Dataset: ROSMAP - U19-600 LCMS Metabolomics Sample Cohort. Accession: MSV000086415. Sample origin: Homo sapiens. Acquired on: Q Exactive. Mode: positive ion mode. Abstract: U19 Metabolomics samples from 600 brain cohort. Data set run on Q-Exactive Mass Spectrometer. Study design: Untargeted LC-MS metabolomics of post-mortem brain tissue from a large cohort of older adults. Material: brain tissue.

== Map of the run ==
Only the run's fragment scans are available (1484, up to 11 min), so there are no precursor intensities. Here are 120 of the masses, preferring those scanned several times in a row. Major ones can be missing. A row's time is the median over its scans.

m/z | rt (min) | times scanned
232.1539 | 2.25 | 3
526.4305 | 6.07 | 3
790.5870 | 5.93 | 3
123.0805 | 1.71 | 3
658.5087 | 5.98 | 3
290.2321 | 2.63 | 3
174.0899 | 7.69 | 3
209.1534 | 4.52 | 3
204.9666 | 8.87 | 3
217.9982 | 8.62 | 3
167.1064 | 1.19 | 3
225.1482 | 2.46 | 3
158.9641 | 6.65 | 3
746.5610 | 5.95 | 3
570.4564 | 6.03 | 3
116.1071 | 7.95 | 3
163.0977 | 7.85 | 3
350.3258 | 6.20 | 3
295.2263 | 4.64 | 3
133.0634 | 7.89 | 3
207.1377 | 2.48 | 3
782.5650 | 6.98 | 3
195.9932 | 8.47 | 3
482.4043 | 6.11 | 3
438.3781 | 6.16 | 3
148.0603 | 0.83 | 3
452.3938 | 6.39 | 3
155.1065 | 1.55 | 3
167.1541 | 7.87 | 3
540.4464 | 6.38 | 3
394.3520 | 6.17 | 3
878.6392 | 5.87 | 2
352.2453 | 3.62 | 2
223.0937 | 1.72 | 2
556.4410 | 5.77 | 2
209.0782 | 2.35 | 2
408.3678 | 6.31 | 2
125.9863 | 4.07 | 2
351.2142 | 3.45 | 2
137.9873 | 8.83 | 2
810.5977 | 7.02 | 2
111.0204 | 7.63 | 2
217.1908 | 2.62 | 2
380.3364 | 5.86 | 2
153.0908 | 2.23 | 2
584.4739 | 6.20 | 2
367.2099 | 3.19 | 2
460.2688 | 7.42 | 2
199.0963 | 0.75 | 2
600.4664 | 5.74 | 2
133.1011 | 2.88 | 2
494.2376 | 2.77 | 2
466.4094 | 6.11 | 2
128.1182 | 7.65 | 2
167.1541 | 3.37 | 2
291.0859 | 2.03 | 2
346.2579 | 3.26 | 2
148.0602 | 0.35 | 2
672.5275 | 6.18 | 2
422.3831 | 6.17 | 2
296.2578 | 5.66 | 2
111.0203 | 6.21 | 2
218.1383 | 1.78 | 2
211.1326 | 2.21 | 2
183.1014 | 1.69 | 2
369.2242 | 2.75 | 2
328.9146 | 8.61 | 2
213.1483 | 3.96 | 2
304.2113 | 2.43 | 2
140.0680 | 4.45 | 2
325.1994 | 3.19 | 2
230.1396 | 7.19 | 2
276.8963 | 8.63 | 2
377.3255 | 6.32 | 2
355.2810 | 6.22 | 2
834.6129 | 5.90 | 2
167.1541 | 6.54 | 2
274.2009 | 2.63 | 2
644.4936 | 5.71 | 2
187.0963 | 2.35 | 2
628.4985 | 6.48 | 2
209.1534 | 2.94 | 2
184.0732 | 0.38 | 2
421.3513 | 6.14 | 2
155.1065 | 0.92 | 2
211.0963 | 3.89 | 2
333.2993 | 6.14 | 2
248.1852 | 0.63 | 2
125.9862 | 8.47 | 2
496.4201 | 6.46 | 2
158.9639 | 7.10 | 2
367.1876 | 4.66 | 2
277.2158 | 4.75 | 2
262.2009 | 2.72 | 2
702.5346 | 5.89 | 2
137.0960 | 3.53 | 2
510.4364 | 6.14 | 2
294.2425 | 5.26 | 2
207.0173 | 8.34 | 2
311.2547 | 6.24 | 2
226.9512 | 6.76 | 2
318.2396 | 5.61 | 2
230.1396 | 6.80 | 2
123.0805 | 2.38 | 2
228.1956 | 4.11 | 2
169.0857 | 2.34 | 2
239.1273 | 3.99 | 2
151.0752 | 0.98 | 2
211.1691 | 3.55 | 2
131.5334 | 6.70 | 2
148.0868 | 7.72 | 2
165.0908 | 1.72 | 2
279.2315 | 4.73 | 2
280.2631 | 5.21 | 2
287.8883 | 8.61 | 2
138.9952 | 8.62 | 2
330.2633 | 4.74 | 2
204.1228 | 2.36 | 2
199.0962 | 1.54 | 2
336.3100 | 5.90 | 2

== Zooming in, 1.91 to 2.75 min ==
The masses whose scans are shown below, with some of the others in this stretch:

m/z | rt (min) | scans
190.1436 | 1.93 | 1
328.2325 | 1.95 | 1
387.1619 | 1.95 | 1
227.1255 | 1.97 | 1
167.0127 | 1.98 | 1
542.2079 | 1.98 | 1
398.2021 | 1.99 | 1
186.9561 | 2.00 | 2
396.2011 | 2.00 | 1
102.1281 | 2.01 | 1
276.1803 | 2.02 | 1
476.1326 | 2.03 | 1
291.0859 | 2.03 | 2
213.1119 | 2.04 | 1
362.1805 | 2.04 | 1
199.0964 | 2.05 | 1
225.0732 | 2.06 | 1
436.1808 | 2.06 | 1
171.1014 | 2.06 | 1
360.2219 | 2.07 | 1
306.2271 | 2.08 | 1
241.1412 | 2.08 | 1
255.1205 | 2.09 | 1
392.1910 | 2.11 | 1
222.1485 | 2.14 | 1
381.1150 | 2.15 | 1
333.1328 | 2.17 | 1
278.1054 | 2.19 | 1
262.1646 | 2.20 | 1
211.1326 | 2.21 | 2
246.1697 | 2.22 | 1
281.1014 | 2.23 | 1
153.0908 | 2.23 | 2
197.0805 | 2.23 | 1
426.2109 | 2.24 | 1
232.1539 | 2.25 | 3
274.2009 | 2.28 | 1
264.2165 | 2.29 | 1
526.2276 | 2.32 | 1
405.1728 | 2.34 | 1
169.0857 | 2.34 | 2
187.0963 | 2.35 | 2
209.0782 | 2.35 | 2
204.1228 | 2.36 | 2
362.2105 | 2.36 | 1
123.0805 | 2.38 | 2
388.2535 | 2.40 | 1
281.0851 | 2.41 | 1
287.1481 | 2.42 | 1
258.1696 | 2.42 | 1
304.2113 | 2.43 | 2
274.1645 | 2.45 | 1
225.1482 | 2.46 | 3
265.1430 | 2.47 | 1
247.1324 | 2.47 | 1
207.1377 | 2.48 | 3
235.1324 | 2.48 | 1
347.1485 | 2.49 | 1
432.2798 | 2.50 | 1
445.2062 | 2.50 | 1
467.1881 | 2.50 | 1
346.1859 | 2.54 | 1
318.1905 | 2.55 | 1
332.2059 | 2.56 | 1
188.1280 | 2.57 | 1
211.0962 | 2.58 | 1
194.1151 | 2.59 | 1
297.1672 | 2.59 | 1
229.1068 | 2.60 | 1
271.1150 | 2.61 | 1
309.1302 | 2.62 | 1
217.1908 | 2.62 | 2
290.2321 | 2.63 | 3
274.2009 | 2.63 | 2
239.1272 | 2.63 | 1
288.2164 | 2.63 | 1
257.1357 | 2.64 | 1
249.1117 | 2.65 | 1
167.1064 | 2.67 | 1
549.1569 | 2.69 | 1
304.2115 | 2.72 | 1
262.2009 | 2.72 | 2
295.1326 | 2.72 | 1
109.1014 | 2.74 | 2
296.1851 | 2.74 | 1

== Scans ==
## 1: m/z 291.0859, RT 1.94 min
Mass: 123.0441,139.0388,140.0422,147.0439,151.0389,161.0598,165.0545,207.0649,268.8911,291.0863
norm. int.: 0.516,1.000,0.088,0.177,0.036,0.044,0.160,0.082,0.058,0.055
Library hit: epicatechin; C15H14O6; [M+H]+; Oc1cc(O)c2c(c1)OC(c1ccc(O)c(O)c1)C(O)C2. Ambiguous: 3`,4,4`,5,7-Pentahydroxyflavan (Oc1cc(O)c2c(c1)OC(c1ccc(O)c(O)c1)CC2O) fits too.
Peak assignments:
- 291.0863: precursor
- 207.0649: C11H11O4+ (loss of C4H4O2)
- 165.0545: C9H9O3+
- 161.0598: C10H9O2+
- 151.0389: C8H7O3+
- 147.0439: C9H7O2+
- 139.0388: C7H7O3+
- 123.0441: C7H7O2+

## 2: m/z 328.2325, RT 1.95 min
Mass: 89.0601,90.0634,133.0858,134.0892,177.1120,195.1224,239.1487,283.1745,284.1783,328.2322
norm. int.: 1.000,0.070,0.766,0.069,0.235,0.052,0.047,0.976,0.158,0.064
[M+NH4]+ of C14H30O7; best candidate, uncertain: CCOCCOCCOCCOCCOCCOCCO.
Peak assignments:
- 328.2322: precursor
- 283.1745: C12H27O7+ (loss of C2H7N)
- 239.1487: C10H23O6+ (loss of C4H11NO)
- 195.1224: C8H19O5+
- 177.1120: C8H17O4+
- 133.0858: C6H13O3+
- 89.0601: C4H9O2+
Ranked candidates for C14H30O7 [M+NH4]+:
- CCOCCOCCOCCOCCOCCOCCO 0.62
- something else 0.38

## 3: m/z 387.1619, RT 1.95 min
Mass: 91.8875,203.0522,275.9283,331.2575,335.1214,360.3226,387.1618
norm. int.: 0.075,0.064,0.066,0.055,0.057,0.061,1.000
Best ion formula, uncertain: C16H28NaO9+. Another ion of the same compound would help confirm this.

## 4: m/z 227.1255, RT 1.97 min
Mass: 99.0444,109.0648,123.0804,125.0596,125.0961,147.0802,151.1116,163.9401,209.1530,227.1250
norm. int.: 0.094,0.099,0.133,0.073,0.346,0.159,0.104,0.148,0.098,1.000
Best ion formula, uncertain: C10H20NaO4+. The call may need more than this one scan.
Peak assignments:
- 227.1250: precursor
- 151.1116: C10H15O+
- 125.0961: C8H13O+
- 125.0596: C7H9O2+
- 123.0804: C8H11O+
- 109.0648: C7H9O+
- 99.0444: C5H7O2+

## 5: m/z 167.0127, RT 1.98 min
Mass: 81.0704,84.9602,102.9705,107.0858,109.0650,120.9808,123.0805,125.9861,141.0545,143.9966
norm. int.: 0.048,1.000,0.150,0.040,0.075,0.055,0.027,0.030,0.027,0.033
Reads as calcium adduct ion (CaC5H7N2O2+).

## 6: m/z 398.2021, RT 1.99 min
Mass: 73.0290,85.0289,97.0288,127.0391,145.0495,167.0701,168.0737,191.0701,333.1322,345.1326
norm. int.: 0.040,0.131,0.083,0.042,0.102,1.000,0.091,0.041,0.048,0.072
Ranked ion formulas (unconfirmed): C16H32NO10+, score 0.40. By mass alone: 145.0495 C6H9O4+, 97.0288 C5H5O2+, 85.0289 C4H5O2+.

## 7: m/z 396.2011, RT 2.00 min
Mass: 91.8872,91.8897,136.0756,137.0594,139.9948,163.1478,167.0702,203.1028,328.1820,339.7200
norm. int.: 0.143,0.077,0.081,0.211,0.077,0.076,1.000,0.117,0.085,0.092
Composition C20H30NO7+; not identified further.
Peak assignments:
- 167.0702: C9H11O3+
- 163.1478: C12H19+
- 137.0594: C8H9O2+
- 136.0756: C8H10NO+

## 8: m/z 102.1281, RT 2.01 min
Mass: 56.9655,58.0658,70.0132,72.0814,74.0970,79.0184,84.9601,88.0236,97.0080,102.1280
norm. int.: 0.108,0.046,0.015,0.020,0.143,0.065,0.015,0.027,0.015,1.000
[M+H]+ of C6H15N; best candidate, uncertain: Triethylamine, CCN(CC)CC.

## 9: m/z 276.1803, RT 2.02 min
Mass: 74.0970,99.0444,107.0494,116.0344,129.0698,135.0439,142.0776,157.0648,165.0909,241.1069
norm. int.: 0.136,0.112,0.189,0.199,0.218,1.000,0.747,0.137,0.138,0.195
Best ion formula, uncertain: C13H26NO5+. The call may need more than this one scan.
Peak assignments:
- 165.0909: C10H13O2+
- 142.0776: C11H10+•
- 135.0439: C8H7O2+
- 129.0698: C10H9+
- 116.0344: C4H6NO3+
- 107.0494: C7H7O+
- 99.0444: C5H7O2+
- 74.0970: C4H12N+

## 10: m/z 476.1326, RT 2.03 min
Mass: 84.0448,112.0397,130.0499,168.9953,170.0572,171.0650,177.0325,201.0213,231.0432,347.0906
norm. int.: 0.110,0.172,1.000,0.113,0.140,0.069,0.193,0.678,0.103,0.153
Likely formula C18H25N3O10S ([M+H]+, ion C18H26N3O10S+).
Peak assignments:
- 347.0906: C13H19N2O7S+
- 201.0213: C8H9O4S+
- 171.0650: C8H11O4+
- 170.0572: C8H10O4+•
- 168.9953: C7H5O3S+
- 130.0499: C5H8NO3+
- 112.0397: C5H6NO2+
- 84.0448: C4H6NO+

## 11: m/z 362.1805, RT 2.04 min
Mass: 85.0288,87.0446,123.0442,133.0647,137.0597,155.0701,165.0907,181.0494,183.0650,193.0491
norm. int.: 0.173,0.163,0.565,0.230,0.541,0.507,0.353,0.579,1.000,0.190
Likely formula C16H24O8 ([M+NH4]+, ion C16H28NO8+).
Peak assignments:
- 193.0491: C10H9O4+
- 183.0650: C9H11O4+
- 181.0494: C9H9O4+
- 165.0907: C10H13O2+
- 155.0701: C8H11O3+
- 137.0597: C8H9O2+
- 133.0647: C9H9O+
- 123.0442: C7H7O2+
- 87.0446: C4H7O2+
- 85.0288: C4H5O2+

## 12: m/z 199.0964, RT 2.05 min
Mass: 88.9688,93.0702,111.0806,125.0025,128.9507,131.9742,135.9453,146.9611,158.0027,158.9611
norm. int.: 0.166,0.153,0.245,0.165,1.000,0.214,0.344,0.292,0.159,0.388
Best ion formula, uncertain: C10H15O4+. A better scan would help confirm this. Much of the strong signal is not assigned to this ion.

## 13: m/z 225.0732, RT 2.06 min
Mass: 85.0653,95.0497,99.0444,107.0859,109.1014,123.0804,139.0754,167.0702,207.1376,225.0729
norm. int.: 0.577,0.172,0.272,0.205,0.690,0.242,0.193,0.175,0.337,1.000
Likely formula C9H14O5 ([M+Na]+, ion C9H14NaO5+).
Peak assignments:
- 225.0729: precursor
- 167.0702: C9H11O3+
- 139.0754: C8H11O2+ (loss of CH3NaO3)
- 123.0804: C8H11O+
- 107.0859: C8H11+
- 99.0444: C5H7O2+
- 95.0497: C6H7O+
- 85.0653: C5H9O+

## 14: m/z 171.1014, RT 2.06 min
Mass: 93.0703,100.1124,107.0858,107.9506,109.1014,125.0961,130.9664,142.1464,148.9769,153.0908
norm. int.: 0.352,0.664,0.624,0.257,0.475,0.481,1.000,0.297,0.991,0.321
Likely formula C9H14O3 ([M+H]+, ion C9H15O3+). Much of the strong signal is not assigned to this ion.

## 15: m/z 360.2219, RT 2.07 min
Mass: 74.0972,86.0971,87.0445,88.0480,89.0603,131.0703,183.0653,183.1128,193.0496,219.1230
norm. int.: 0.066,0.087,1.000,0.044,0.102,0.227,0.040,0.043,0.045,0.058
Best ion formula, uncertain: C14H34NO9+. Another ion of the same compound would help confirm this.
Peak assignments:
- 131.0703: C6H11O3+
- 89.0603: C4H9O2+
- 87.0445: C4H7O2+
- 86.0971: C5H12N+
- 74.0972: C4H12N+

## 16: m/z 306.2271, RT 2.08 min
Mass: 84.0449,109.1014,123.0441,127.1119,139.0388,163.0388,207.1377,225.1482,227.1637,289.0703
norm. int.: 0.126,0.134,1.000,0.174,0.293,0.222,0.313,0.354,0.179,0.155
Likely formula C15H28O5 ([M+NH4]+, ion C15H32NO5+).
Peak assignments:
- 227.1637: C13H23O3+
- 225.1482: C13H21O3+
- 207.1377: C13H19O2+
- 139.0388: C7H7O3+
- 127.1119: C8H15O+
- 123.0441: C7H7O2+
- 109.1014: C8H13+

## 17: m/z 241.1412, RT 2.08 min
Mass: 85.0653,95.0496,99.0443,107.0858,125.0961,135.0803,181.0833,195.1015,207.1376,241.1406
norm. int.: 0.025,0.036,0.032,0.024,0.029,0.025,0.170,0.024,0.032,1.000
Best ion formula, uncertain: C11H22NaO4+.
Peak assignments:
- 241.1406: precursor
- 181.0833: C8H14NaO3+ (loss of C3H8O)
- 135.0803: C9H11O+
- 125.0961: C8H13O+
- 107.0858: C8H11+
- 99.0443: C5H7O2+
- 95.0496: C6H7O+
- 85.0653: C5H9O+

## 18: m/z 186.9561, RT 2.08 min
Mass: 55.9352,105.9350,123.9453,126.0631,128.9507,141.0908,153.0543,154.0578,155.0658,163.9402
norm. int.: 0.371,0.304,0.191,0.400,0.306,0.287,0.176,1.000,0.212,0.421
Reads as iron adduct ion (FeC4H5NO4+). A better scan would help confirm this.

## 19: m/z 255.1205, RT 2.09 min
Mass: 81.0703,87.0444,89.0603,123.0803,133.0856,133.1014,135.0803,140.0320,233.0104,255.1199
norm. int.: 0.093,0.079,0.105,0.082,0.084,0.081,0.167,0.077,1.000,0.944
By mass alone: 133.0856 C6H13O3+, 87.0444 C4H7O2+, 81.0703 C6H9+.

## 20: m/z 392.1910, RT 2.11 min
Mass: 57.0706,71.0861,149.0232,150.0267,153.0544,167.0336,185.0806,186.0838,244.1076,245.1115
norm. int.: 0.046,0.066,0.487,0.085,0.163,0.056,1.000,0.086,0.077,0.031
Best ion formula, uncertain: C17H30NO9+.
Peak assignments:
- 185.0806: C9H13O4+
- 167.0336: C8H7O4+
- 153.0544: C8H9O3+
- 149.0232: C8H5O3+
- 71.0861: C5H11+
- 57.0706: C4H9+

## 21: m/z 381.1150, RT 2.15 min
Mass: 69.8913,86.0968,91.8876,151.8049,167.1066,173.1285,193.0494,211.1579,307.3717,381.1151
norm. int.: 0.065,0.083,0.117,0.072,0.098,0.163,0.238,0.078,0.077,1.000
By mass alone: 173.1285 C8H17N2O2+, 86.0968 C5H12N+.

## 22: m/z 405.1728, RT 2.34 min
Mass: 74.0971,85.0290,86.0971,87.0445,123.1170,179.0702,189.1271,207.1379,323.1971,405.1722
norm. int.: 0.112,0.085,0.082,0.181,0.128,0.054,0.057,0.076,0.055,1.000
By mass alone: 123.1170 C9H15+, 87.0445 C4H7O2+.

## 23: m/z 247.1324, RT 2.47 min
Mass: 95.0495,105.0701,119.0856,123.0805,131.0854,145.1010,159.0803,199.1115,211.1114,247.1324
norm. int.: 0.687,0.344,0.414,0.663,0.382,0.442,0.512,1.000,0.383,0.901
Composition C15H19O3+; not identified further.
Peak assignments:
- 247.1324: precursor
- 211.1114: C15H15O+ (loss of 2 H2O)
- 199.1115: C14H15O+ (loss of CH4O2)
- 159.0803: C11H11O+ (loss of C4H8O2)
- 145.1010: C11H13+
- 131.0854: C10H11+
- 123.0805: C8H11O+
- 119.0856: C9H11+
- 105.0701: C8H9+
- 95.0495: C6H7O+

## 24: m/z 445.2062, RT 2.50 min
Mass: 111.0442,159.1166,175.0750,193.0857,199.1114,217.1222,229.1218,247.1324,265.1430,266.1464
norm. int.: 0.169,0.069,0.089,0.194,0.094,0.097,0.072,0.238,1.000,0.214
Level 2: C21H32O10 | [M+H]+ | CC(C=CC1(O)C2(C)COC1(C)CC(OC1OC(CO)C(O)C(O)C1O)C2)=CC(=O)O No standard was run, so an isomer is possible.
Peak assignments:
- 265.1430: C15H21O4+
- 247.1324: C15H19O3+
- 229.1218: C15H17O2+
- 217.1222: C14H17O2+
- 199.1114: C14H15O+
- 193.0857: C11H13O3+
- 175.0750: C11H11O2+
- 159.1166: C12H15+
- 111.0442: C6H7O2+

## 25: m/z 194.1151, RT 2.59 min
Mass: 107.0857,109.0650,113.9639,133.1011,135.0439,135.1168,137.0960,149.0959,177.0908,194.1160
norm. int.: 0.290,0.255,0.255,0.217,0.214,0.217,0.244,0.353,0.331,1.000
Unknown.

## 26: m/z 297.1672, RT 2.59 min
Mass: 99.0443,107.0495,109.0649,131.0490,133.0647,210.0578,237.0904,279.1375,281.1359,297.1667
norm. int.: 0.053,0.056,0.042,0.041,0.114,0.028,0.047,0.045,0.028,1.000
Best ion formula, uncertain: C14H26NaO5+. The call may need more than this one scan.
Peak assignments:
- 297.1667: precursor
- 281.1359: C13H22NaO5+ (loss of CH4)
- 133.0647: C9H9O+
- 131.0490: C9H7O+
- 109.0649: C7H9O+
- 107.0495: C7H7O+
- 99.0443: C5H7O2+

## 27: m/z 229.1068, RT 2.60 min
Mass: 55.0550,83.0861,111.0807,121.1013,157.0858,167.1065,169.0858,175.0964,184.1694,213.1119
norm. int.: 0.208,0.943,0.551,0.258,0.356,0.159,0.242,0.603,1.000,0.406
Composition C11H17O5+; not identified further.
Peak assignments:
- 175.0964: C8H15O4+ (loss of C3H2O)
- 169.0858: C9H13O3+ (loss of C2H4O2)
- 167.1065: C10H15O2+ (loss of CH2O3)
- 157.0858: C8H13O3+ (loss of C3H4O2)
- 121.1013: C9H13+
- 111.0807: C7H11O+
- 83.0861: C6H11+
- 55.0550: C4H7+

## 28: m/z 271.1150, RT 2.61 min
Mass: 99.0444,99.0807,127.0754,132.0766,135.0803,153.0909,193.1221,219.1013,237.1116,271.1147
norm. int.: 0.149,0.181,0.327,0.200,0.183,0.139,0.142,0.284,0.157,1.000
A weak lead: MG 8:1;O2, C11H20O6, [M+Na]+. Another ion of the same compound would help confirm this.
Peak assignments:
- 271.1147: precursor
- 153.0909: C9H13O2+
- 135.0803: C9H11O+
- 127.0754: C7H11O2+
- 99.0807: C6H11O+
- 99.0444: C5H7O2+

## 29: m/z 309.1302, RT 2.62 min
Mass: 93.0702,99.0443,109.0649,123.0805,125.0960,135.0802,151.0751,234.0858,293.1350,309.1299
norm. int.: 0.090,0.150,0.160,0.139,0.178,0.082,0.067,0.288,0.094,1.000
Likely formula C14H22O6 ([M+Na]+, ion C14H22NaO6+).
Peak assignments:
- 309.1299: precursor
- 234.0858: C11H15NaO4+•
- 151.0751: C9H11O2+
- 135.0802: C9H11O+
- 125.0960: C8H13O+
- 123.0805: C8H11O+
- 109.0649: C7H9O+
- 99.0443: C5H7O2+
- 93.0702: C7H9+

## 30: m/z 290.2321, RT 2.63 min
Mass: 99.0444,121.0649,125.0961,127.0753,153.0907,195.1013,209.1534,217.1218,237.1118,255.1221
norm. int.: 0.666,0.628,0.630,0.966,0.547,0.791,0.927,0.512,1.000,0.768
Best ion formula, uncertain: C15H32NO4+. A better scan would help confirm this.
Peak assignments:
- 209.1534: C13H21O2+
- 153.0907: C9H13O2+
- 127.0753: C7H11O2+
- 125.0961: C8H13O+
- 121.0649: C8H9O+
- 99.0444: C5H7O2+

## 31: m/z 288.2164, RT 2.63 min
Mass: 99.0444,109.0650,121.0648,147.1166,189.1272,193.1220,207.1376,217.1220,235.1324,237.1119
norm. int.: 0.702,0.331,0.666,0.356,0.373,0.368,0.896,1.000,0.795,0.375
Best ion formula, uncertain: C15H30NO4+. A better scan would help confirm this.
Peak assignments:
- 207.1376: C13H19O2+
- 193.1220: C12H17O2+
- 189.1272: C13H17O+
- 147.1166: C11H15+
- 121.0648: C8H9O+
- 109.0650: C7H9O+
- 99.0444: C5H7O2+

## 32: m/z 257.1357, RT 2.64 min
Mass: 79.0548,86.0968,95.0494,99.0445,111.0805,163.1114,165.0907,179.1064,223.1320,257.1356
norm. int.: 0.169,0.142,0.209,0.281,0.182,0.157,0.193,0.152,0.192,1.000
By mass alone: 86.0968 C5H12N+.

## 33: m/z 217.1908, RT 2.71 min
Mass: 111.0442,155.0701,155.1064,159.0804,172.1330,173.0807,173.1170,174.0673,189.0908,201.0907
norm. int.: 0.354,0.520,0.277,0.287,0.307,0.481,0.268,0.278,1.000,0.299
Best ion formula, uncertain: C11H25N2O2+. Another ion of the same compound would help confirm this. Much of the strong signal is not assigned to this ion.

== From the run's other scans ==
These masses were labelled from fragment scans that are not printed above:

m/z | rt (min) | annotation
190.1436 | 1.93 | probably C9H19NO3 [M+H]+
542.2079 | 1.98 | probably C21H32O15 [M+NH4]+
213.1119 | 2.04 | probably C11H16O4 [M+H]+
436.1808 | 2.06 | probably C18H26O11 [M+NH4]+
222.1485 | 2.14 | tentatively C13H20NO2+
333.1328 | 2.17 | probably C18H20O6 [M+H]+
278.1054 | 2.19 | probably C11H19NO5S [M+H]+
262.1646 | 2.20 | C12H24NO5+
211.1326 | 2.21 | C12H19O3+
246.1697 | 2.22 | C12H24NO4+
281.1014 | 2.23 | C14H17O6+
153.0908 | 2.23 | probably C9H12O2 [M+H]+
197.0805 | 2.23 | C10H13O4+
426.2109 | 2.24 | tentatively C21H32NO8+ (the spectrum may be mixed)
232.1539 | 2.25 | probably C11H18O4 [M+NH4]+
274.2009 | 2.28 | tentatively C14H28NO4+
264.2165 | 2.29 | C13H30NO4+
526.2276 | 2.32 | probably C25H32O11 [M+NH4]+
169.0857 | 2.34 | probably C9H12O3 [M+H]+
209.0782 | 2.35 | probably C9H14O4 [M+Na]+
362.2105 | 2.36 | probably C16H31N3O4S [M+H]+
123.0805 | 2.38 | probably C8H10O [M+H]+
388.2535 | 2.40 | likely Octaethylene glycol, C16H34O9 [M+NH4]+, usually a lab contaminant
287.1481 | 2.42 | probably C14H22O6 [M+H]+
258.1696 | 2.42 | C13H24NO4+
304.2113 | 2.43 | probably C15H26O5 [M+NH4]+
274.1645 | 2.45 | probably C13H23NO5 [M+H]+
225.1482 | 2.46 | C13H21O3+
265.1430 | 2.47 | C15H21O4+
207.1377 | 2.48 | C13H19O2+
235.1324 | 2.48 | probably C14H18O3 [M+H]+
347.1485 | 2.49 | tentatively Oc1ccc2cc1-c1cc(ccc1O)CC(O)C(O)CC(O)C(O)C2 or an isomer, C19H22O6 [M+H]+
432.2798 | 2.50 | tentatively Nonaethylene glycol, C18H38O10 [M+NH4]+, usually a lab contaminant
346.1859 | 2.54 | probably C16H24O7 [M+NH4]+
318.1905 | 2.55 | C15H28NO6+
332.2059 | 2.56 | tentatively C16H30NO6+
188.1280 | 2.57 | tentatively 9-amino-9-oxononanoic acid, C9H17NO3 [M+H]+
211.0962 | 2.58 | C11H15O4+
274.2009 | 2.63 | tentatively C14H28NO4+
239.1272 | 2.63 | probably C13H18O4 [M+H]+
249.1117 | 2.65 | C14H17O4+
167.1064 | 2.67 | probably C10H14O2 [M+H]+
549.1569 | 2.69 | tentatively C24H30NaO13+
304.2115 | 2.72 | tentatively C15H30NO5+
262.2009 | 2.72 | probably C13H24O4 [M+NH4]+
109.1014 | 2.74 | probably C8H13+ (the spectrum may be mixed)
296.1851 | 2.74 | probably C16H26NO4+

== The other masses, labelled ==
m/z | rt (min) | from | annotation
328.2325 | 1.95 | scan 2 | tentatively CCOCCOCCOCCOCCOCCOCCO, C14H30O7 [M+NH4]+, usually a lab contaminant
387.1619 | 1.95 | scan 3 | tentatively C16H28NaO9+
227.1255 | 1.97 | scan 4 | tentatively C10H20NaO4+
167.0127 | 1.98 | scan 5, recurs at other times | probably a calcium adduct ion (perhaps background, or a peak's tail)
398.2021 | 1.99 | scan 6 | unknown
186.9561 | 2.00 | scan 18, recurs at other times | probably an iron adduct ion (perhaps background, or a peak's tail)
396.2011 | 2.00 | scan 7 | C20H30NO7+
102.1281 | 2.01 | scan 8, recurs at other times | tentatively Triethylamine, C6H15N [M+H]+, usually a lab contaminant (perhaps background, or a peak's tail)
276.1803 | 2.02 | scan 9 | tentatively C13H26NO5+
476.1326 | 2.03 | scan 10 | probably C18H25N3O10S [M+H]+
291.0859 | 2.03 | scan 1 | putatively epicatechin or an isomer, C15H14O6 [M+H]+
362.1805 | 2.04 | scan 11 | probably C16H24O8 [M+NH4]+
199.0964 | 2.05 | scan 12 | tentatively C10H15O4+ (the spectrum may be mixed)
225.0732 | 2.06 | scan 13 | probably C9H14O5 [M+Na]+
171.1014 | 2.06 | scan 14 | probably C9H14O3 [M+H]+ (the spectrum may be mixed)
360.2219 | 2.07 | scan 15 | tentatively C14H34NO9+
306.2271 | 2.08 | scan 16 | probably C15H28O5 [M+NH4]+
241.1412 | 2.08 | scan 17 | tentatively C11H22NaO4+
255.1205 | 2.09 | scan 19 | unknown
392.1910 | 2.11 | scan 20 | tentatively C17H30NO9+
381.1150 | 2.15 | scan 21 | unknown
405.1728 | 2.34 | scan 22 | unknown
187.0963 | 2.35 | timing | probably [M+H]+ of the molecule that gives 209.0782 (C9H14O4)
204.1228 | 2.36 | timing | probably [M+NH4]+ of the molecule that gives 209.0782 (C9H14O4)
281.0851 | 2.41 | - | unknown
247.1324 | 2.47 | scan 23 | C15H19O3+
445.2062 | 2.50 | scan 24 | putatively CC(C=CC1(O)C2(C)COC1(C)CC(OC1OC(CO)C(O)C(O)C1O)C2)=CC(=O)O or an isomer, C21H32O10 [M+H]+
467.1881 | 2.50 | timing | probably [M+Na]+ of the molecule that gives 445.2062 (C21H32O10)
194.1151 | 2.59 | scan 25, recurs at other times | unknown (perhaps background, or a peak's tail)
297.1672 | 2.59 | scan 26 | tentatively C14H26NaO5+
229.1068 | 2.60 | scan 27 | C11H17O5+
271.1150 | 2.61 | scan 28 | tentatively MG 8:1;O2, C11H20O6 [M+Na]+
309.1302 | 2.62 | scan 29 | probably C14H22O6 [M+Na]+
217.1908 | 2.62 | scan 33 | tentatively C11H25N2O2+ (the spectrum may be mixed)
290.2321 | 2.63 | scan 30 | tentatively C15H32NO4+
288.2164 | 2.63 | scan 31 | tentatively C15H30NO4+
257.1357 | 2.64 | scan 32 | unknown
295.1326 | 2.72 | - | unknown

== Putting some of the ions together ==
- At 2.35 min, 3 masses probably come from one molecule, C9H14O4: 209.0782 [M+Na]+, 187.0963 [M+H]+ and 204.1228 [M+NH4]+.
- At 2.50 min, 2 masses probably come from one molecule, putatively CC(C=CC1(O)C2(C)COC1(C)CC(OC1OC(CO)C(O)C(O)C1O)C2)=CC(=O)O or an isomer (C21H32O10): 445.2062 [M+H]+ and 467.1881 [M+Na]+.